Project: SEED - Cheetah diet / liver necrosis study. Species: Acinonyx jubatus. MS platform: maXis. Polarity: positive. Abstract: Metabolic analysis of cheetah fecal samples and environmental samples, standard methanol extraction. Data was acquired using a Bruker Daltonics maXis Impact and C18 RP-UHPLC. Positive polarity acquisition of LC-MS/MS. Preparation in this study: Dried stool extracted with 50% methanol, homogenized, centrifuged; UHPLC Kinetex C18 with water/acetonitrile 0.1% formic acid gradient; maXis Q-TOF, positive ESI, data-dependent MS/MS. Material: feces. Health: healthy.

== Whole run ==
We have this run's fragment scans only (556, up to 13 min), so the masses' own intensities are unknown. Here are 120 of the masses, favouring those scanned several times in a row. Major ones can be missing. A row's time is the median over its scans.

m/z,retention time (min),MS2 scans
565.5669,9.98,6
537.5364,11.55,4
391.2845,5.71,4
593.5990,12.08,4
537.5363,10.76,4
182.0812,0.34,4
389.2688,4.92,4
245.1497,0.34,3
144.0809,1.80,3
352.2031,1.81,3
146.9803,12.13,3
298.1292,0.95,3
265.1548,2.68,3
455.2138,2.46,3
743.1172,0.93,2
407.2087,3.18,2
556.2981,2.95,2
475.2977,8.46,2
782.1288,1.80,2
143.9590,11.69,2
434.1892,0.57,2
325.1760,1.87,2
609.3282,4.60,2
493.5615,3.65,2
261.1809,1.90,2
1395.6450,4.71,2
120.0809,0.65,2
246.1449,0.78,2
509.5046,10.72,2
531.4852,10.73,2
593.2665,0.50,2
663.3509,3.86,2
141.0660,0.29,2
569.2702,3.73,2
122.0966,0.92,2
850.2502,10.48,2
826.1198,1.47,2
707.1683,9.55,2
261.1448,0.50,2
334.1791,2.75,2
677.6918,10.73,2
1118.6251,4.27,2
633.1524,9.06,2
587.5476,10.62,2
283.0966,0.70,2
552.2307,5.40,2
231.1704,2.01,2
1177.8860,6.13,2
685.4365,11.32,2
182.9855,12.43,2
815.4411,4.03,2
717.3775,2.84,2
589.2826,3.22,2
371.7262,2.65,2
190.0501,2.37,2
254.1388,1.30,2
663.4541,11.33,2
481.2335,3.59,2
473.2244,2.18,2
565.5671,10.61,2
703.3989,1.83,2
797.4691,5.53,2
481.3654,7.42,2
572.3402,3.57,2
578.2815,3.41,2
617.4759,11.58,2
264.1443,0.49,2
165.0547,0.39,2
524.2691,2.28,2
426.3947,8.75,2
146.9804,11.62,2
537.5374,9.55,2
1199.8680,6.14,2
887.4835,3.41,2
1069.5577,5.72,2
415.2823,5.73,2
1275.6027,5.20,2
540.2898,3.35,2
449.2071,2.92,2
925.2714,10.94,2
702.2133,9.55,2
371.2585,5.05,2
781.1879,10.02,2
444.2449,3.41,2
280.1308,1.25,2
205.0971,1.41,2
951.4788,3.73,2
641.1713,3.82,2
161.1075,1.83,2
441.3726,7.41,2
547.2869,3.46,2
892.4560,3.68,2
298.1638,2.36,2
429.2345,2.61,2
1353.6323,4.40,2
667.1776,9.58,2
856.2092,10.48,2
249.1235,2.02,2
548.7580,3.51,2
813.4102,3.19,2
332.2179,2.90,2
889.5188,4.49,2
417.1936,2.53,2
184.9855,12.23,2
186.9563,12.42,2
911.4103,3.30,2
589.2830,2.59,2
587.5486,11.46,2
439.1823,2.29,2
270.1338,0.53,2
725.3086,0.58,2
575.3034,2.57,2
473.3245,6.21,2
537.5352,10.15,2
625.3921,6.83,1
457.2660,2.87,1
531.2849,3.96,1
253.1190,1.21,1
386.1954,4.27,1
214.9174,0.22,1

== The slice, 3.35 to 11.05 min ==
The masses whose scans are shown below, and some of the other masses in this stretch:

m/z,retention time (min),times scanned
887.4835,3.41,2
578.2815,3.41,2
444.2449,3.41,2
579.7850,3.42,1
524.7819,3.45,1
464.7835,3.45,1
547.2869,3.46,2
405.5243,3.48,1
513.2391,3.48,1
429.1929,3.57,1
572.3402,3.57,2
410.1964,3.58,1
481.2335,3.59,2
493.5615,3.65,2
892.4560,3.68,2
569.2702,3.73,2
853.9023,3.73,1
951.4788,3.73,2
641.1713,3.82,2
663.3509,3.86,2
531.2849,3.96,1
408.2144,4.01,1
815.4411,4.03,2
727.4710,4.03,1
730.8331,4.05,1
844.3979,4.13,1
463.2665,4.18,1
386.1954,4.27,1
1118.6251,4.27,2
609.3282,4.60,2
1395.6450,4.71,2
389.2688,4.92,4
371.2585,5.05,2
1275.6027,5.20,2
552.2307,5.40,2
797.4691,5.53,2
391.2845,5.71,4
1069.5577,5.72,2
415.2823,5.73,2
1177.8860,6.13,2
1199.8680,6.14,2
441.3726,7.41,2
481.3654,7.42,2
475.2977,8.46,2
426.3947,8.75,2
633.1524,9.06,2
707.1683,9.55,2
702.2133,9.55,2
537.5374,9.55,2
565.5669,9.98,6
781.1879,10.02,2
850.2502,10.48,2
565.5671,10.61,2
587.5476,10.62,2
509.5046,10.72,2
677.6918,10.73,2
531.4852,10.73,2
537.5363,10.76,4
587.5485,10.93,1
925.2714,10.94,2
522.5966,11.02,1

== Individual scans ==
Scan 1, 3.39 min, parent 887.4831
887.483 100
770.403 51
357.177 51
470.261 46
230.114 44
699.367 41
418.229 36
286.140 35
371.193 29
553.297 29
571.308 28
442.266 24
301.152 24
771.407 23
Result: Ion formula probably C38H67N10O14+.
Fragment ions: 230.114 C9H16N3O4+; 286.140 C12H20N3O5+; 301.152 C13H17N8O+; 699.367 C30H51N8O11+; 770.403 C33H56N9O12+; 887.483 C38H67N10O14+ (precursor)

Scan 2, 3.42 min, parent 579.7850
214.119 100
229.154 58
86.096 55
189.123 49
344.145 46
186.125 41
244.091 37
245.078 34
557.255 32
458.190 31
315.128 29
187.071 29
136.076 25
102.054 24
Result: Fragments with one fitting formula: 136.076 C8H10NO+, 86.096 C5H12N+.

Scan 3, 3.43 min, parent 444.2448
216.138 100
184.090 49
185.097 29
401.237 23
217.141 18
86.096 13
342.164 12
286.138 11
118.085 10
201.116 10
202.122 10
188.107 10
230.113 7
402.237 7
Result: Ion formula probably C19H34N5O7+. This spectrum alone may not be enough to confirm it.
Fragment ions: 86.096 C5H12N+; 185.097 C13H13O+; 188.107 C12H14NO+; 202.122 C13H16NO+; 216.138 C14H18NO+; 230.113 C9H16N3O4+

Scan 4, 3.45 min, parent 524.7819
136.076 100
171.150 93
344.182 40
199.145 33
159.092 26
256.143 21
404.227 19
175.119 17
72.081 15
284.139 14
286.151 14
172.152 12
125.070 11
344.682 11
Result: Fragments with one fitting formula: 171.150 C9H19N2O+, 159.092 C10H11N2+, 136.076 C8H10NO+, 72.081 C4H10N+.

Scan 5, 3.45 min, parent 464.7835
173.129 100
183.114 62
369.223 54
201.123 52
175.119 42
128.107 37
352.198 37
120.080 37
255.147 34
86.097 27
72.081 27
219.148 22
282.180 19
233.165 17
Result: Fragments with one fitting formula: 173.129 C8H17N2O2+, 128.107 C7H14NO+, 86.097 C5H12N+, 72.081 C4H10N+.

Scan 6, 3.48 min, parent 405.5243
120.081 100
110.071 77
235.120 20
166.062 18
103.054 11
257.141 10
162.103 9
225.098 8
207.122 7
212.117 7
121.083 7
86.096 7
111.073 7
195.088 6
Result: Fragments with one fitting formula: 162.103 C9H12N3+, 120.081 C8H10N+, 110.071 C5H8N3+, 103.054 C8H7+, 86.096 C5H12N+.

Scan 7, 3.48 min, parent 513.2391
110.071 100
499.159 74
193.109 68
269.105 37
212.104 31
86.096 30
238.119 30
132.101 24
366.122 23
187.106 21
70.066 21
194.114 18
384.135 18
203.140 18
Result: Fragments with one fitting formula: 110.071 C5H8N3+, 86.096 C5H12N+.

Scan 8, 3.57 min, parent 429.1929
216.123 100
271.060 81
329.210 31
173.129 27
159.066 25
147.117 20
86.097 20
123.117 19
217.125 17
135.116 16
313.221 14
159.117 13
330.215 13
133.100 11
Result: Fragments with one fitting formula: 159.117 C12H15+, 147.117 C11H15+, 123.117 C9H15+, 86.097 C5H12N+.

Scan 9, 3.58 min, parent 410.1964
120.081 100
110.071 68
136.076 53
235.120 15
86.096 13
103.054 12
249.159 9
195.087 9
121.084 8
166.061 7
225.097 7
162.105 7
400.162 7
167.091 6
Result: Fragments with one fitting formula: 136.076 C8H10NO+, 120.081 C8H10N+, 110.071 C5H8N3+, 103.054 C8H7+, 86.096 C5H12N+.

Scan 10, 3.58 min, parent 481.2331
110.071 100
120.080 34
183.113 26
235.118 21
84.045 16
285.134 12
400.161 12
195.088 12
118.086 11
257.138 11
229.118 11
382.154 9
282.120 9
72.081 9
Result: Fragments with one fitting formula: 118.086 C5H12NO2+, 110.071 C5H8N3+, 84.045 C4H6NO+, 72.081 C4H10N+.

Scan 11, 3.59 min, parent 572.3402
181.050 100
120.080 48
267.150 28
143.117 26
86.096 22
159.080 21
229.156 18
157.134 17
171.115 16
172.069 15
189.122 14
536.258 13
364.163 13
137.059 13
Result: Likely formula C25H45N7O8 ([M+H]+, ion C25H46N7O8+). Likely class: Carboxylic acids and derivatives. This scan alone may not settle the call.
Fragment ions: 86.096 C5H12N+; 120.080 C8H10N+; 137.059 C8H9O2+; 157.134 C8H17N2O+; 181.050 C9H9O4+; 229.156 C11H21N2O3+; 267.150 C17H19N2O+; 364.163 C18H24N2O6+•

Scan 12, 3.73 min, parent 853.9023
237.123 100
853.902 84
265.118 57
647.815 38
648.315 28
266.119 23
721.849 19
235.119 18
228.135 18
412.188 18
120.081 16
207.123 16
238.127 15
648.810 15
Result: Fragments with one fitting formula: 120.081 C8H10N+.

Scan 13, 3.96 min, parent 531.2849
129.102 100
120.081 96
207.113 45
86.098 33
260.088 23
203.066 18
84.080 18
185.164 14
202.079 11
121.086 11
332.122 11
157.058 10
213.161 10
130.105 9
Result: Fragments with one fitting formula: 129.102 C6H13N2O+, 120.081 C8H10N+.

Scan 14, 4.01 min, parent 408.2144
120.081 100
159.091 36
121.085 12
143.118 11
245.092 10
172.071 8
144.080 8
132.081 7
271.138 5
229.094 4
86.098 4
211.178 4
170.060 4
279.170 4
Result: Likely formula C20H29N3O6 ([M+H]+, ion C20H30N3O6+). This ion alone may not settle the call.
Fragment ions: 120.081 C8H10N+; 132.081 C9H10N+; 143.118 C7H15N2O+; 159.091 C10H11N2+; 172.071 C6H10N3O3+; 245.092 C13H13N2O3+

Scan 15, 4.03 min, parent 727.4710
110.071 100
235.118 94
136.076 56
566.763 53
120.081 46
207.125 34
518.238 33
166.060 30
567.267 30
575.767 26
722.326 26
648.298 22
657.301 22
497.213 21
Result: Fragments with one fitting formula: 136.076 C8H10NO+, 120.081 C8H10N+, 110.071 C5H8N3+.

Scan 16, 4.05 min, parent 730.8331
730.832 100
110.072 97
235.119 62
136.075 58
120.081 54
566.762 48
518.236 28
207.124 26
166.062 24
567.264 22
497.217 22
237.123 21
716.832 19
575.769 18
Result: Fragments with one fitting formula: 136.075 C8H10NO+, 120.081 C8H10N+, 110.072 C5H8N3+.

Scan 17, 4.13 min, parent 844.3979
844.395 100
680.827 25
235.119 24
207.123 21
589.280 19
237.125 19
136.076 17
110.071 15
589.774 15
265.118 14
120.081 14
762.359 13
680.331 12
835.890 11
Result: Fragments with one fitting formula: 120.081 C8H10N+, 110.071 C5H8N3+.

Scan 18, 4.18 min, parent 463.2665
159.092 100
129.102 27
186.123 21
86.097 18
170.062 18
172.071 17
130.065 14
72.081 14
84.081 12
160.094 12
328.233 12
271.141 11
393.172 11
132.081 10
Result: Fragments with one fitting formula: 159.092 C10H11N2+, 132.081 C9H10N+, 130.065 C9H8N+, 86.097 C5H12N+, 84.081 C5H10N+, 72.081 C4H10N+.

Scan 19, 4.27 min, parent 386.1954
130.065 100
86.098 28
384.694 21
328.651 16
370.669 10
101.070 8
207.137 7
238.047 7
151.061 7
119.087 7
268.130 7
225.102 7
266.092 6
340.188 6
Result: Fragments with one fitting formula: 130.065 C9H8N+.

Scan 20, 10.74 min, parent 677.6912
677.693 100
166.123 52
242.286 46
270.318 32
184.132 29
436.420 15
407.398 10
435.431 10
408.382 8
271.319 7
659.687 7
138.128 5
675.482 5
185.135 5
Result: Fragments with one fitting formula: 166.123 C10H16NO+, 138.128 C9H16N+.

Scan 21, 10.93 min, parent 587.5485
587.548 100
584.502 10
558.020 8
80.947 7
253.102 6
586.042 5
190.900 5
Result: Ion formula C36H72N2NaO2+; adduct and structure open. This ion alone may not settle the call.

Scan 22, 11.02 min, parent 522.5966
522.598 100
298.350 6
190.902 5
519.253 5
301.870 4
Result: Ion formula probably C36H76N+.

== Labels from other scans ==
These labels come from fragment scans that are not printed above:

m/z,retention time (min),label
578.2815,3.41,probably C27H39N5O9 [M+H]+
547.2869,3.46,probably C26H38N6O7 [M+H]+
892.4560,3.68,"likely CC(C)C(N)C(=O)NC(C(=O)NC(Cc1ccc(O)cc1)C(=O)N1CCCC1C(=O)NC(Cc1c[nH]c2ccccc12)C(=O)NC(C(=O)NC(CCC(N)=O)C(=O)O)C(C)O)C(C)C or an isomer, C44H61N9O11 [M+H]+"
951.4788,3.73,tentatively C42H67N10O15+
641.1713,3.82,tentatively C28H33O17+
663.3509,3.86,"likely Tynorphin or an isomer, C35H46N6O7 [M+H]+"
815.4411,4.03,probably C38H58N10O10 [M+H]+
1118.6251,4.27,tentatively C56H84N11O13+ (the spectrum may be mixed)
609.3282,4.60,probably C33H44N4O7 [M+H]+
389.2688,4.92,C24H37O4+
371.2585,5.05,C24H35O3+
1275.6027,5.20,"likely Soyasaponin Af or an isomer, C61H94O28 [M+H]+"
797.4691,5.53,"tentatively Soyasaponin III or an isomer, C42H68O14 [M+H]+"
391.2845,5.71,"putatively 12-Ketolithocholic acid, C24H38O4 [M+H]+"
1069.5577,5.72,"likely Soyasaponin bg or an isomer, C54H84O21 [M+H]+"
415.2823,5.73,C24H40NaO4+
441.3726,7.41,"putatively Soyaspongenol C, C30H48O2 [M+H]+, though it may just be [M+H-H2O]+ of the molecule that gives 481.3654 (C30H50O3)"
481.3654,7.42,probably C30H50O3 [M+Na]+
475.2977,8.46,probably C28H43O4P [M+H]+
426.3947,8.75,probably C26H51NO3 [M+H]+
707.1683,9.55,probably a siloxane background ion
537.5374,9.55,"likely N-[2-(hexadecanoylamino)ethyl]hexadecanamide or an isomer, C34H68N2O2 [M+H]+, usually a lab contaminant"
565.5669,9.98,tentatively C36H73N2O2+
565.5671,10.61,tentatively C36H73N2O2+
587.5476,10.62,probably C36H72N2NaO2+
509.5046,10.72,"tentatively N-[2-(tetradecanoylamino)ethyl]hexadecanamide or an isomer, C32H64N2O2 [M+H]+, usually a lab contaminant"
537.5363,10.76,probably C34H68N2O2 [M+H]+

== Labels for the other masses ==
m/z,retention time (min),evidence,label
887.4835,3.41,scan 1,tentatively C38H67N10O14+
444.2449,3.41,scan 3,tentatively C19H34N5O7+
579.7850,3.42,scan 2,not assigned
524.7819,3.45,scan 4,not assigned
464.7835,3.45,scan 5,not assigned
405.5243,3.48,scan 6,not assigned
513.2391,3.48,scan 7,not assigned
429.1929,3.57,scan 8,not assigned
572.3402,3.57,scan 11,probably C25H45N7O8 [M+H]+
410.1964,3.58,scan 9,not assigned
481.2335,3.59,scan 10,not assigned
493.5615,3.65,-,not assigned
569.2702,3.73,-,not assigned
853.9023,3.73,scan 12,not assigned
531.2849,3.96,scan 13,not assigned
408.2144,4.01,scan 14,probably C20H29N3O6 [M+H]+
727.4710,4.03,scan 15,not assigned
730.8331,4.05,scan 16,not assigned
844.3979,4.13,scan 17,not assigned
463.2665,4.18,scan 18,not assigned
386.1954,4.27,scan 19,not assigned
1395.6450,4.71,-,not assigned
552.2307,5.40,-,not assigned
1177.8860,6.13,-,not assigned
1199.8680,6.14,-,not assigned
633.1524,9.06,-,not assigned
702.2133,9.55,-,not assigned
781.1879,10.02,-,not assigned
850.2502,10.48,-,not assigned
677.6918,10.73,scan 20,not assigned
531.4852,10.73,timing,"probably [M+Na]+ of the molecule that gives 509.5046 (C32H64N2O2), usually a lab contaminant"
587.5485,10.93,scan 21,probably C36H72N2NaO2+
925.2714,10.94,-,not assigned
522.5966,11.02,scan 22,tentatively C36H76N+

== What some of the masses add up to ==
- At 10.72 min, 2 masses probably come from one molecule, tentatively N-[2-(tetradecanoylamino)ethyl]hexadecanamide or an isomer (C32H64N2O2), usually a lab contaminant: 509.5046 [M+H]+ and 531.4852 [M+Na]+.